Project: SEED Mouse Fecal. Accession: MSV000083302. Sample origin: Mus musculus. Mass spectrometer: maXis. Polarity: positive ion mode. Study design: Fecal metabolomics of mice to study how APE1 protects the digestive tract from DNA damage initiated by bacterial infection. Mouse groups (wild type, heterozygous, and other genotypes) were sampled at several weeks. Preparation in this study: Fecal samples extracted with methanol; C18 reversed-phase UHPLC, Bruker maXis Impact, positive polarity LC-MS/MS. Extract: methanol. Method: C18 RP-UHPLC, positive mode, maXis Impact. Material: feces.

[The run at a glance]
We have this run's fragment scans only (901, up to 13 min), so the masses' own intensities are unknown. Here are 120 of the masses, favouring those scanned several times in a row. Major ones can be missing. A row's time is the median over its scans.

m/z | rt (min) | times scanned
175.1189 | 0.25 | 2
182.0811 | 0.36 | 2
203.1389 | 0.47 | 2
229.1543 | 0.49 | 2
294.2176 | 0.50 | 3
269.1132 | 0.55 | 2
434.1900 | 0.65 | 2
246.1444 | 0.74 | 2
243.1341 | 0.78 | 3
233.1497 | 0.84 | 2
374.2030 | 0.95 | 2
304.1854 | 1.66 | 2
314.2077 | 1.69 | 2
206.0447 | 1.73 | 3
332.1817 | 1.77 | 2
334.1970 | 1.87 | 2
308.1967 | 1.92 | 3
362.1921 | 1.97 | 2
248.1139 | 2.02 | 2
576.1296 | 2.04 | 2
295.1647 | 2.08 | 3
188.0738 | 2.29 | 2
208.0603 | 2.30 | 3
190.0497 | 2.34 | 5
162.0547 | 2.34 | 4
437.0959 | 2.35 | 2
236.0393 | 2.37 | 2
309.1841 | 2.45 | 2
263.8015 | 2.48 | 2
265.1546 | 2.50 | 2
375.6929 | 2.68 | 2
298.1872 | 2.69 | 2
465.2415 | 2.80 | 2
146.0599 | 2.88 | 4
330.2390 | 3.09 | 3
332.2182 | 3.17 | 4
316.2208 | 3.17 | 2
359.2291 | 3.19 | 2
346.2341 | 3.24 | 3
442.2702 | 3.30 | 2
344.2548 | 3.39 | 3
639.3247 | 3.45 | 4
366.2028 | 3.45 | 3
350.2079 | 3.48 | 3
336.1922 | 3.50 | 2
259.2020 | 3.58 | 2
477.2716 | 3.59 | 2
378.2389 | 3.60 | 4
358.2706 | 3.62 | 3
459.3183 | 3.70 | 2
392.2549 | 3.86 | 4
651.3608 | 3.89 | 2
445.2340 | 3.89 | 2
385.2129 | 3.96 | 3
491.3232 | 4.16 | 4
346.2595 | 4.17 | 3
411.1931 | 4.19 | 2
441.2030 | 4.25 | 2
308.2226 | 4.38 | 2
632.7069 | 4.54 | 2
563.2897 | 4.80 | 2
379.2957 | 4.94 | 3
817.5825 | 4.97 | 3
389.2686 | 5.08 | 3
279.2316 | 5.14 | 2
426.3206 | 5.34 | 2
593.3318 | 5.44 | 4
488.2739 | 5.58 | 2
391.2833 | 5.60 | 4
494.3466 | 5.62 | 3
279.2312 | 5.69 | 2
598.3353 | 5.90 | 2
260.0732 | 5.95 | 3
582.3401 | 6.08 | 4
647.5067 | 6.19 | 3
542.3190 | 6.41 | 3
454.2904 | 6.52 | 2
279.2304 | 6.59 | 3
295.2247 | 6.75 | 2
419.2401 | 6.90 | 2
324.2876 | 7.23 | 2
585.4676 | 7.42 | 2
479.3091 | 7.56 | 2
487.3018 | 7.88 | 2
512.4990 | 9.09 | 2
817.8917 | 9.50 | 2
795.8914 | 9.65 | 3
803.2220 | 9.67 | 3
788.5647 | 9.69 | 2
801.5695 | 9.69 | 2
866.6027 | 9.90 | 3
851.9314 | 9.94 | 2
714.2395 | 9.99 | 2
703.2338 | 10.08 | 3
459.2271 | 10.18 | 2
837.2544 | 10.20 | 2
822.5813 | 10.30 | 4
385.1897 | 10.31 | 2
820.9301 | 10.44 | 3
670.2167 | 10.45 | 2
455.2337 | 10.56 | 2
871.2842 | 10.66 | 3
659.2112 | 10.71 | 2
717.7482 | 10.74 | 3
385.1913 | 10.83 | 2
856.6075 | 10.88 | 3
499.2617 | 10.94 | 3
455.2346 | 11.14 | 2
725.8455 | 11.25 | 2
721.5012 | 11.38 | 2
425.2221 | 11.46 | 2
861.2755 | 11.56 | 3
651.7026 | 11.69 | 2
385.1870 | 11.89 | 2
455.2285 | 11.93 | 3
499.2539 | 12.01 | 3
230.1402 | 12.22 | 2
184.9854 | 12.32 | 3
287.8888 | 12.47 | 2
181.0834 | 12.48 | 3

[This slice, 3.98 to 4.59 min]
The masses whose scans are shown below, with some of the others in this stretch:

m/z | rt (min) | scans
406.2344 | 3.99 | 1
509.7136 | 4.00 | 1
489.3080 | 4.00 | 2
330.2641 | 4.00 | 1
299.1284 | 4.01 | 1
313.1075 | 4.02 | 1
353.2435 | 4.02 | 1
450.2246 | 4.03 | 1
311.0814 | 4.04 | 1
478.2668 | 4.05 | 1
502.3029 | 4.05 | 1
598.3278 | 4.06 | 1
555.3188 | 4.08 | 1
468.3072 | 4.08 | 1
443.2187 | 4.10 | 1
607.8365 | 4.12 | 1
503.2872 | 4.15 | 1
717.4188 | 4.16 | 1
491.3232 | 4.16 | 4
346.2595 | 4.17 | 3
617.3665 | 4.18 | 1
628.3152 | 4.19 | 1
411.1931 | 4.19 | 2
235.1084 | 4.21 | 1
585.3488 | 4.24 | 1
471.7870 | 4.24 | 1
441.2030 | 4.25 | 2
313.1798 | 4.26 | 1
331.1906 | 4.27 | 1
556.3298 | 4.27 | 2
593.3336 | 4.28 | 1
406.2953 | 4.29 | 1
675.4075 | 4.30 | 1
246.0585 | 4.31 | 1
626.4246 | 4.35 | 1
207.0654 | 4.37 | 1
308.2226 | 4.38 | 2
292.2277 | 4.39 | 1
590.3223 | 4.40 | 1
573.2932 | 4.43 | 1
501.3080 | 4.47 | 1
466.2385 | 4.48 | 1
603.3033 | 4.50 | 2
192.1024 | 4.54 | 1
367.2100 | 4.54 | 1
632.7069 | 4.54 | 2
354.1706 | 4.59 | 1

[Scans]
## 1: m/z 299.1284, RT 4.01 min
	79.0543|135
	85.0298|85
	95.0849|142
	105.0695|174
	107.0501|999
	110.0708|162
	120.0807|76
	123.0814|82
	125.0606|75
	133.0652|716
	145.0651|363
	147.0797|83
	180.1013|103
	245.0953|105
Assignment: Likely Enterolactone, O=C1OCC(Cc2cccc(O)c2)C1Cc1cccc(O)c1 or a close isomer (C18H18O4, [M+H]+). Estimated probability 0.75.
Annotated peaks: 79.0543: C6H7+; 85.0298: C4H5O2+; 95.0849: C7H11+; 105.0695: C8H9+; 107.0501: C7H7O+; 123.0814: C8H11O+; 125.0606: C7H9O2+; 133.0652: C9H9O+; 145.0651: C10H9O+; 147.0797: C10H11O+; 245.0953: C18H13O+ (loss of 3 H2O)
Candidates for C18H18O4 [M+H]+, with the chance of each: Enterolactone, O=C1OCC(Cc2cccc(O)c2)C1Cc1cccc(O)c1, p=10%; none of these, p=90%

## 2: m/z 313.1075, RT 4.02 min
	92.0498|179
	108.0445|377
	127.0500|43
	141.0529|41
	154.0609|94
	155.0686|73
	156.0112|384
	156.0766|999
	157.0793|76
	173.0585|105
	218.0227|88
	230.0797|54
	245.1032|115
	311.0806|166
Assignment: Best ion formula, uncertain: C18H17O5+. A better scan would help confirm this. Much of the strong signal is not assigned to this ion.

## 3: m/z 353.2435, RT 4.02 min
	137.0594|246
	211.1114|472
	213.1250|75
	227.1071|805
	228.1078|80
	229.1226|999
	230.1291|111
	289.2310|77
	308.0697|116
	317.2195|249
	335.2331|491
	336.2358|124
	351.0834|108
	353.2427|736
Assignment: Best ion formula, uncertain: C19H33N2O4+. Much of the strong signal is not assigned to this ion.

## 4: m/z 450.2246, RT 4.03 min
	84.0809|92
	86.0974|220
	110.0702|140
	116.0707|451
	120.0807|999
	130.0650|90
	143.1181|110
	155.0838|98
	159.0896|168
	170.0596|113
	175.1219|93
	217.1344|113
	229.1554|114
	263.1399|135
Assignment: Best ion formula, uncertain: C22H32N3O7+. A better scan would help confirm this. Estimated probability 0.75.
Annotated peaks: 84.0809: C5H10N+; 86.0974: C5H12N+; 110.0702: C5H8N3+; 116.0707: C5H10NO2+; 120.0807: C8H10N+; 130.0650: C9H8N+; 143.1181: C7H15N2O+; 155.0838: C12H11+; 159.0896: C10H11N2+; 170.0596: C11H8NO+; 175.1219: C11H15N2+; 217.1344: C13H17N2O+

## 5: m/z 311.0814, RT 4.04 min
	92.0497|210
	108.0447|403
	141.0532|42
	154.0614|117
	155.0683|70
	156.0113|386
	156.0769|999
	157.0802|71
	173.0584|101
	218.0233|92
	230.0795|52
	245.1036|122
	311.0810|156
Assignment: Likely Sulfadimethoxine, COc1cc(NS(=O)(=O)c2ccc(N)cc2)nc(OC)n1 (C12H14N4O4S, [M+H]+). Estimated probability 0.79. Likely class: Benzene and substituted derivatives.
Annotated peaks: 92.0497: C6H6N+ (*c1ccc(N)cc1); 108.0447: C6H6NO+; 141.0532: C7H9O3+; 154.0614: C6H8N3O2+ (*Nc1cc(OC)nc(OC)n1); 156.0113: C6H6NO2S+ (*S(=O)(=O)c1ccc(N)cc1); 156.0769: C6H10N3O2+ (*Nc1cc(OC)nc(OC)n1); 218.0233: C6H8N3O4S+ (*S(=O)(=O)Nc1cc(OC)nc(OC)n1); 245.1036: C12H13N4O2+ (loss of H2O2S); 311.0810: C12H15N4O4S+ precursor
Candidates for C12H14N4O4S [M+H]+, with the chance of each: Sulfadimethoxine, COc1cc(NS(=O)(=O)c2ccc(N)cc2)nc(OC)n1, p=79%; sulphamoprine, COc1cc(OC)nc(NS(=O)(=O)c2ccc(N)cc2)n1, p=9%; Sulfadoxine, COc1ncnc(NS(=O)(=O)c2ccc(N)cc2)c1OC, p=5%; none of these, p=7%

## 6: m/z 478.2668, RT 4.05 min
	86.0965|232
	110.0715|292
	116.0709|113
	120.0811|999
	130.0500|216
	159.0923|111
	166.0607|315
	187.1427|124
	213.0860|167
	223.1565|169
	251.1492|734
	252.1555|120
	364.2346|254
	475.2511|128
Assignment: Best ion formula, uncertain: C23H41KN3O5+. Another ion of the same compound would help confirm this. Estimated probability 0.82.
Annotated peaks: 86.0965: C5H12N+; 110.0715: C5H8N3+; 116.0709: C5H10NO2+; 120.0811: C8H10N+; 130.0500: C5H8NO3+; 159.0923: C10H11N2+; 187.1427: C9H19N2O2+; 223.1565: C11H24KN2+; 251.1492: C12H24KN2O+

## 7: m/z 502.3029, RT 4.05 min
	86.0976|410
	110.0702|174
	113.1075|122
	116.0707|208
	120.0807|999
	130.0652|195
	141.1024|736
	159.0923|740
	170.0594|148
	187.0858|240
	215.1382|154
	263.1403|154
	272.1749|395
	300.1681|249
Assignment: By mass alone: 116.0707 C5H10NO2+, 113.1075 C6H13N2+, 86.0976 C5H12N+. Formula: undetermined. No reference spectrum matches.

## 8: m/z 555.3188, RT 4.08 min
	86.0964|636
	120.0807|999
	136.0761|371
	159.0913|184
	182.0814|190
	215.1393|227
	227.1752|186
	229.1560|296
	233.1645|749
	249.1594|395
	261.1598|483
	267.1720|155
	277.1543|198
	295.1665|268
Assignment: By mass alone: 86.0964 C5H12N+. Possible markers: 86.0964 (leucine or isoleucine immonium). Formula: undetermined. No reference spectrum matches.

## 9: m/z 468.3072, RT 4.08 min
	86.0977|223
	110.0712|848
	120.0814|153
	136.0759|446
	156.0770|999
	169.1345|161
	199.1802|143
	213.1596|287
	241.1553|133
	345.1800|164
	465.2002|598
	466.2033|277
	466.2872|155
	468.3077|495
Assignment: Best ion formula, uncertain: C24H42N3O6+. Estimated probability 0.65.
Annotated peaks: 86.0977: C5H12N+; 110.0712: C5H8N3+; 120.0814: C8H10N+; 136.0759: C8H10NO+; 156.0770: C6H10N3O2+; 169.1345: C9H17N2O+; 199.1802: C11H23N2O+; 213.1596: C11H21N2O2+; 468.3077: C24H42N3O6+ precursor

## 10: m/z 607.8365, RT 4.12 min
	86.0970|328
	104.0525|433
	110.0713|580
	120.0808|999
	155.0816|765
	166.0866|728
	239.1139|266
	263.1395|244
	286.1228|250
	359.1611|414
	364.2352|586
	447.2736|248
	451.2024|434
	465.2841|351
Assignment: By mass alone: 86.0970 C5H12N+. Possible markers: 86.0970 (leucine or isoleucine immonium). Formula: undetermined. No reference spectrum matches.

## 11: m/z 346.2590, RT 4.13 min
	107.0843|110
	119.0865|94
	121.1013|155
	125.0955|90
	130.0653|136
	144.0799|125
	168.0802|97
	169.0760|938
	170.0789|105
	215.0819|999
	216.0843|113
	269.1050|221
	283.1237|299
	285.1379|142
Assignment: Best ion formula, uncertain: C18H36NO5+. A better scan would help confirm this. Much of the strong signal is not assigned to this ion.

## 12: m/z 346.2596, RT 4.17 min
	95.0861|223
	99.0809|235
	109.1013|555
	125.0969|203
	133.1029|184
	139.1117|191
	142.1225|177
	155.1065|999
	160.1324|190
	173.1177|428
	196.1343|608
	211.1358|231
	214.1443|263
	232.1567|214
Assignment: C18H36NO5+; most likely C18H35NO5 as [M+H]+. No structure assigned. Estimated probability 0.81.
Annotated peaks: 95.0861: C7H11+; 99.0809: C6H11O+; 109.1013: C8H13+; 125.0969: C8H13O+; 139.1117: C9H15O+; 142.1225: C8H16NO+; 155.1065: C9H15O2+; 160.1324: C8H18NO2+; 173.1177: C9H17O3+; 214.1443: C11H20NO3+

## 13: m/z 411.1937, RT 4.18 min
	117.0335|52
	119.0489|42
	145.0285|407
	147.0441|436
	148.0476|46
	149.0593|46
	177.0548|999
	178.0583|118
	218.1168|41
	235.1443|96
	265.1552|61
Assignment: Likely COc1cc(C=CC(=O)NCCCCNC(=O)C=Cc2ccc(O)cc2)ccc1O (C23H26N2O5, [M+H]+). Estimated probability 0.72. Likely class: Cinnamic acids and derivatives.
Annotated peaks: 117.0335: C8H5O+; 119.0489: C8H7O+ (*C=Cc1ccc(O)cc1); 145.0285: C9H5O2+; 147.0441: C9H7O2+ coumaroyl acylium; 149.0593: C9H9O2+; 177.0548: C10H9O3+ feruloyl acylium; 218.1168: C13H16NO2+ (*CCCCNC(=O)C=Cc1ccc(O)cc1); 235.1443: C13H19N2O2+ (*NCCCCNC(=O)C=Cc1ccc(O)cc1)
Candidates for C23H26N2O5 [M+H]+, with the chance of each: COc1cc(C=CC(=O)NCCCCNC(=O)C=Cc2ccc(O)cc2)ccc1O, p=72%; Coumaroyl feruloylputrescine, COc1cc(C=CC(=O)N(CCCCN)C(=O)C=Cc2ccc(O)cc2)ccc1O, p=4%; none of these, p=24%

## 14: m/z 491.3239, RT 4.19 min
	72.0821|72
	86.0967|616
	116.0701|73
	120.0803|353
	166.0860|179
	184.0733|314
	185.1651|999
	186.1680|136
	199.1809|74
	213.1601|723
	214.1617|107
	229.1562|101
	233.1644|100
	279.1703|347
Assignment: By mass alone: 116.0701 C5H10NO2+, 86.0967 C5H12N+, 72.0821 C4H10N+. Formula candidates: C31H43N2O3+, score 0.22. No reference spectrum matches.

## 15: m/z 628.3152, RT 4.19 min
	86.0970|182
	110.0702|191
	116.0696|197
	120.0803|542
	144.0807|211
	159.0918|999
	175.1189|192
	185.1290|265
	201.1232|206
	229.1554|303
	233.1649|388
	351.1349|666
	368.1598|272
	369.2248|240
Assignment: By mass alone: 116.0696 C5H10NO2+, 86.0970 C5H12N+. Possible markers: 86.0970 (leucine or isoleucine immonium). Formula: undetermined. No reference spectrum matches.

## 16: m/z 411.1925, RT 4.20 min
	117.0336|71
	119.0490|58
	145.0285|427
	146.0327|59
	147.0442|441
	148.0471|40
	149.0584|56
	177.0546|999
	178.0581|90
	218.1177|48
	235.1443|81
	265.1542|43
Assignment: Likely COc1cc(C=CC(=O)NCCCCNC(=O)C=Cc2ccc(O)cc2)ccc1O (C23H26N2O5, [M+H]+). Estimated probability 0.72. Likely class: Cinnamic acids and derivatives.
Annotated peaks: 117.0336: C8H5O+; 119.0490: C8H7O+ (*C=Cc1ccc(O)cc1); 145.0285: C9H5O2+; 147.0442: C9H7O2+ coumaroyl acylium; 149.0584: C9H9O2+; 177.0546: C10H9O3+ feruloyl acylium; 218.1177: C13H16NO2+ (*CCCCNC(=O)C=Cc1ccc(O)cc1); 235.1443: C13H19N2O2+ (*NCCCCNC(=O)C=Cc1ccc(O)cc1); 265.1542: C14H21N2O3+
Candidates for C23H26N2O5 [M+H]+, with the chance of each: COc1cc(C=CC(=O)NCCCCNC(=O)C=Cc2ccc(O)cc2)ccc1O, p=72%; Coumaroyl feruloylputrescine, COc1cc(C=CC(=O)N(CCCCN)C(=O)C=Cc2ccc(O)cc2)ccc1O, p=4%; none of these, p=24%

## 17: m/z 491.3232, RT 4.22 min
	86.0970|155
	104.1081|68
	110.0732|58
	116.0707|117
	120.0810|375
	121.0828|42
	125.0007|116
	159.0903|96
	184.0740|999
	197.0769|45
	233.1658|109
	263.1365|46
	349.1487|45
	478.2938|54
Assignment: Tentatively the lipid SM 19:2;O2 (C24H47N2O6P, [M+H]+). Estimated probability 0.58.
Annotated peaks: 86.0970: C5H12N+; 104.1081: C5H14NO+; 116.0707: C5H10NO2+; 120.0810: C8H10N+; 125.0007: C2H6O4P+; 159.0903: C10H11N2+; 263.1365: C14H19N2O3+; 349.1487: C14H26N2O6P+

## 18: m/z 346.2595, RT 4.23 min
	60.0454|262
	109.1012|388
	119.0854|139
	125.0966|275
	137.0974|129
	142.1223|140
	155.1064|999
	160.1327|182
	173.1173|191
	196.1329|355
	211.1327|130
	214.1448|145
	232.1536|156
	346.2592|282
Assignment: C18H36NO5+; most likely C18H35NO5 as [M+H]+. No structure assigned. Estimated probability 0.82.
Annotated peaks: 60.0454: C2H6NO+; 109.1012: C8H13+; 119.0854: C9H11+; 125.0966: C8H13O+; 137.0974: C9H13O+; 142.1223: C8H16NO+; 155.1064: C9H15O2+; 160.1327: C8H18NO2+; 173.1173: C9H17O3+; 214.1448: C11H20NO3+; 232.1536: C11H22NO4+; 346.2592: C18H36NO5+ precursor

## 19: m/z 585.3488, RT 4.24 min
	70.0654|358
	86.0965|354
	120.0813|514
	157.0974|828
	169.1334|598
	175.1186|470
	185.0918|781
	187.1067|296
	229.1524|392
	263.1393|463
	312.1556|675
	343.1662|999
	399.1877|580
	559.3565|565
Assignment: By mass alone: 86.0965 C5H12N+, 70.0654 C4H8N+. Possible markers: 86.0965 (leucine or isoleucine immonium), 70.0654 (proline immonium). Formula: undetermined. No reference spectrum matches.

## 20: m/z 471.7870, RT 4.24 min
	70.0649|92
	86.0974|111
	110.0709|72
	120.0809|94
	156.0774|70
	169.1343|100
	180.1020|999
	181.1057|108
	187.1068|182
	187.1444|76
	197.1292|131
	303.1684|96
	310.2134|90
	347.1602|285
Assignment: By mass alone: 86.0974 C5H12N+, 70.0649 C4H8N+. Formula: undetermined. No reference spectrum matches.

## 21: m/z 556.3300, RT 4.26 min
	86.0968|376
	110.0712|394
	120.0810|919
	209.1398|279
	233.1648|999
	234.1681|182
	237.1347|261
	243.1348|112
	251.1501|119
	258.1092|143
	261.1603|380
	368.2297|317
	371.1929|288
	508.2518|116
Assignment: By mass alone: 86.0968 C5H12N+. Possible markers: 86.0968 (leucine or isoleucine immonium). Formula: undetermined. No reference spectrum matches.

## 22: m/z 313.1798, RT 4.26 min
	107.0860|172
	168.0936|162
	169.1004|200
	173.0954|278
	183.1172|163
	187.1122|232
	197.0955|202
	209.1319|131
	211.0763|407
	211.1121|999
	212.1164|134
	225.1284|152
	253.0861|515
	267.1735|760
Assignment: The ion is C20H25O3+. Estimated probability 0.91.
Annotated peaks: 107.0860: C8H11+; 169.1004: C13H13+; 173.0954: C12H13O+; 183.1172: C14H15+; 187.1122: C13H15O+; 197.0955: C14H13O+; 209.1319: C16H17+; 211.0763: C14H11O2+; 211.1121: C15H15O+; 225.1284: C16H17O+ (loss of C4H8O2); 267.1735: C19H23O+ (loss of CH2O2)

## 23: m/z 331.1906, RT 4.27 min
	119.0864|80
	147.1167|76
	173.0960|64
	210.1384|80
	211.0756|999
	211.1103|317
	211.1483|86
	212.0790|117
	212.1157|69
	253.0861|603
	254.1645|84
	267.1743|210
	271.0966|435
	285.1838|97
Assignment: Best ion formula, uncertain: C20H27O4+. A better scan would help confirm this. Much of the strong signal is not assigned to this ion.

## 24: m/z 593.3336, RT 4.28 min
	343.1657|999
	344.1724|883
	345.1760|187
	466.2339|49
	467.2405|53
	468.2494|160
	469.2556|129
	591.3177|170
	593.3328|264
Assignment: C33H45N4O6+; most likely C33H44N4O6 as [M+H]+. No structure assigned. Estimated probability 0.81. Likely class: Tetrapyrroles and derivatives. A better scan would help confirm this.
Annotated peaks: 344.1724: C22H22N3O+; 467.2405: C28H35O6+; 469.2556: C28H37O6+; 593.3328: C33H45N4O6+ precursor
Candidates for C33H44N4O6 [M+H]+, with the chance of each: CCC1=C(C)C(=O)NC1CC1=NC(=Cc2[nH]c(CC3NC(=O)C(CC)C3C)c(C)c2CCC(=O)O)C(CCC(=O)O)=C1C (in silico), p=10%; CCC=C(C)C(Cc1[nH]c(C=C2N=C(CC3NC(=O)C(C)=C3CC)C(C)=C2CCC(=O)O)c(CCC(=O)O)c1C)NC=O, p=3%; none of these, p=87%

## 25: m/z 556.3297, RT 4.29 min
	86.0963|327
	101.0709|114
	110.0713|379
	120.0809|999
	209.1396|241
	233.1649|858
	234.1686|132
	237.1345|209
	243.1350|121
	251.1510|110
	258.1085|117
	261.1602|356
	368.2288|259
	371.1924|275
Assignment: By mass alone: 101.0709 C4H9N2O+, 86.0963 C5H12N+. Possible markers: 86.0963 (leucine or isoleucine immonium). Formula: undetermined. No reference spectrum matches.

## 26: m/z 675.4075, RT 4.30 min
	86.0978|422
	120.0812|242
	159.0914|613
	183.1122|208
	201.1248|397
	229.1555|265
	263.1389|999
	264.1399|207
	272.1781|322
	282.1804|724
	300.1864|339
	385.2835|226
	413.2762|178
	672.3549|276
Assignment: C34H55N6O8+; most likely C34H54N6O8 as [M+H]+. No structure assigned. A better scan would help confirm this. Estimated probability 0.87.
Annotated peaks: 86.0978: C5H12N+; 120.0812: C8H10N+; 159.0914: C10H11N2+; 183.1122: C9H15N2O2+; 263.1389: C14H19N2O3+; 282.1804: C14H24N3O3+; 300.1864: C9H26N5O6+

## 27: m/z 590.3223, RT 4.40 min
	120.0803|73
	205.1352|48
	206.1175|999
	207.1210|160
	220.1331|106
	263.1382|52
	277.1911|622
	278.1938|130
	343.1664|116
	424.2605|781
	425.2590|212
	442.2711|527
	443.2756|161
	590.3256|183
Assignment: C34H44N3O6+; most likely C34H43N3O6 as [M+H]+. No structure assigned. Estimated probability 0.89. Likely class: Phenols.
Annotated peaks: 120.0803: C8H10N+; 205.1352: C12H17N2O+; 206.1175: C12H16NO2+; 220.1331: C13H18NO2+; 263.1382: C14H19N2O3+; 590.3256: C34H44N3O6+ precursor
Candidates for C34H43N3O6 [M+H]+, with the chance of each: O=C(CCc1ccc(O)cc1)NCCCCN(CCCNC(=O)CCc1ccc(O)cc1)C(=O)CCc1ccc(O)cc1 (in silico), p=20%; none of these, p=80%

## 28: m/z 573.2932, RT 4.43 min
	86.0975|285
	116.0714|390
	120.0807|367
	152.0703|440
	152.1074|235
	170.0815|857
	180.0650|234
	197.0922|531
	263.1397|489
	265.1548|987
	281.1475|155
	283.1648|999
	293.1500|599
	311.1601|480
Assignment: Best ion formula, uncertain: C34H41N2O6+. Another ion of the same compound would help confirm this. Estimated probability 0.83.
Annotated peaks: 86.0975: C5H12N+; 116.0714: C5H10NO2+; 120.0807: C8H10N+; 152.0703: C8H10NO2+; 152.1074: C9H14NO+; 170.0815: C8H12NO3+; 180.0650: C9H10NO3+; 197.0922: C9H13N2O3+; 281.1475: C14H21N2O4+; 283.1648: C14H23N2O4+

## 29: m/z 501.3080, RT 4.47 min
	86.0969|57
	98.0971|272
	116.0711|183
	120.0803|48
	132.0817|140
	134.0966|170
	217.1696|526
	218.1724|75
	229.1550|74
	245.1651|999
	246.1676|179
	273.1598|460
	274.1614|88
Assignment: By mass alone: 116.0711 C5H10NO2+, 98.0971 C6H12N+, 86.0969 C5H12N+. Formula: undetermined. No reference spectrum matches.

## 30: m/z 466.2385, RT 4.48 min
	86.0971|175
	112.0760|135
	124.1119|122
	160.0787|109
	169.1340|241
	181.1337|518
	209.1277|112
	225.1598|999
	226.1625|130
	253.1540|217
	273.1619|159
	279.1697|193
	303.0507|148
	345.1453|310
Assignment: C23H36N3O5S+; most likely C23H35N3O5S as [M+H]+. No structure assigned. Estimated probability 0.89.
Annotated peaks: 86.0971: C5H12N+; 112.0760: C6H10NO+; 124.1119: C8H14N+; 160.0787: C7H14NOS+; 169.1340: C9H17N2O+; 181.1337: C10H17N2O+; 209.1277: C11H17N2O2+; 225.1598: C12H21N2O2+; 253.1540: C13H21N2O3+

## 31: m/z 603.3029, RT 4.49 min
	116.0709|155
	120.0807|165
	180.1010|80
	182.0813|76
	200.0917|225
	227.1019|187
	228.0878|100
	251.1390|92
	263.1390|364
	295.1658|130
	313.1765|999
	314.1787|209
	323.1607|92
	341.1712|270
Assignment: Best ion formula, uncertain: C30H43N4O9+. Estimated probability 0.53.
Annotated peaks: 116.0709: C5H10NO2+; 120.0807: C8H10N+; 180.1010: C10H14NO2+; 182.0813: C9H12NO3+; 200.0917: C9H14NO4+; 227.1019: C10H15N2O4+; 228.0878: C10H14NO5+; 251.1390: C13H19N2O3+

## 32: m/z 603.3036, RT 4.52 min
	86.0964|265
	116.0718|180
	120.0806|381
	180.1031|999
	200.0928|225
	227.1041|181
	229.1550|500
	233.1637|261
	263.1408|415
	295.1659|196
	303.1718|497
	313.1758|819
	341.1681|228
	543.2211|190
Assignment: Best ion formula, uncertain: C30H43N4O9+. Estimated probability 0.53.
Annotated peaks: 86.0964: C5H12N+; 116.0718: C5H10NO2+; 120.0806: C8H10N+; 180.1031: C10H14NO2+; 200.0928: C9H14NO4+; 229.1550: C11H21N2O3+; 233.1637: C14H21N2O+

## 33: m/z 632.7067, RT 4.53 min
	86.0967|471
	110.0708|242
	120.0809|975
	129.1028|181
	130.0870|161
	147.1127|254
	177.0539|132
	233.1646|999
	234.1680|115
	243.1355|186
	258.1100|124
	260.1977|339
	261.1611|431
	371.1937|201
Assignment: By mass alone: 86.0967 C5H12N+. Possible markers: 86.0967 (leucine or isoleucine immonium). Formula: undetermined. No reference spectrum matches.

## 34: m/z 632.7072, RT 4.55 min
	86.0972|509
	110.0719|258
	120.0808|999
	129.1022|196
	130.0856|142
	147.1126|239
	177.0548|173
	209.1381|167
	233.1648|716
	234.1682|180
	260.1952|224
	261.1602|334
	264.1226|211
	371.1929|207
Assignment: By mass alone: 86.0972 C5H12N+. Possible markers: 86.0972 (leucine or isoleucine immonium). Formula: undetermined. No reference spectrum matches.

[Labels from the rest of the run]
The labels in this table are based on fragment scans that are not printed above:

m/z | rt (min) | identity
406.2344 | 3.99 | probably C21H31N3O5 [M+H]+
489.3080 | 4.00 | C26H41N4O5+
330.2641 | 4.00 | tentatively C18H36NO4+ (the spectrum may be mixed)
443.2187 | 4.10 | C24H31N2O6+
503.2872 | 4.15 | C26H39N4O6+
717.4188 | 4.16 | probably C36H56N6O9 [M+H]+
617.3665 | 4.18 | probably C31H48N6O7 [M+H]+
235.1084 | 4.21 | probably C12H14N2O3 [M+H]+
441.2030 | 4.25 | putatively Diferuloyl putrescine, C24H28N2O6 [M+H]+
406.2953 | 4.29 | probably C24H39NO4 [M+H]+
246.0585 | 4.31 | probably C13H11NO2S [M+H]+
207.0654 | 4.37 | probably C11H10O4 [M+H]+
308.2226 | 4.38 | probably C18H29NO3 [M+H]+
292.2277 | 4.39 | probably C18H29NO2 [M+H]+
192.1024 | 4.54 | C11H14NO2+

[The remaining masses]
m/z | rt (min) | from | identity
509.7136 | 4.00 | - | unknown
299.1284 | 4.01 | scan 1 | likely Enterolactone or an isomer, C18H18O4 [M+H]+
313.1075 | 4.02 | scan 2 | tentatively C18H17O5+ (the spectrum may be mixed)
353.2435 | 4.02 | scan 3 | tentatively C19H33N2O4+ (the spectrum may be mixed)
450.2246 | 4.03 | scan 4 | tentatively C22H32N3O7+
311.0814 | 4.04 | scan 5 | likely Sulfadimethoxine, C12H14N4O4S [M+H]+, often an added standard
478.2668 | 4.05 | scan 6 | tentatively C23H41KN3O5+
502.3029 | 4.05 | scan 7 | unknown
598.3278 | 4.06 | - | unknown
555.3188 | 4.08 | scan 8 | unknown
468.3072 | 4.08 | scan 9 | tentatively C24H42N3O6+
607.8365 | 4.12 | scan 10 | unknown
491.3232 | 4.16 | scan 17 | tentatively SM 19:2;O2, C24H47N2O6P [M+H]+
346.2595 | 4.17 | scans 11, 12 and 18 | probably C18H35NO5 [M+H]+
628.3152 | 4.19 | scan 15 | unknown
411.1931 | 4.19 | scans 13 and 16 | likely COc1cc(C=CC(=O)NCCCCNC(=O)C=Cc2ccc(O)cc2)ccc1O, C23H26N2O5 [M+H]+
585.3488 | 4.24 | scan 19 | unknown
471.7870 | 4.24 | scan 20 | unknown
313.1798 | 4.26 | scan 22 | C20H25O3+
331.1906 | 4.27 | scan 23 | tentatively C20H27O4+ (the spectrum may be mixed)
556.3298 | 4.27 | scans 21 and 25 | unknown
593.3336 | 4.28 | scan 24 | probably C33H44N4O6 [M+H]+
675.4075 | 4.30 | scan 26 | probably C34H54N6O8 [M+H]+
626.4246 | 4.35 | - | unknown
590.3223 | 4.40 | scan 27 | probably C34H43N3O6 [M+H]+
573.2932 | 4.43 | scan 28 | tentatively C34H41N2O6+
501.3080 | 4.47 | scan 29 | unknown
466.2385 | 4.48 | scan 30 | probably C23H35N3O5S [M+H]+
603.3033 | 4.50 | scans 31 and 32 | tentatively C30H43N4O9+
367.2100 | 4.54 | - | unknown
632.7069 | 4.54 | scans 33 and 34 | unknown
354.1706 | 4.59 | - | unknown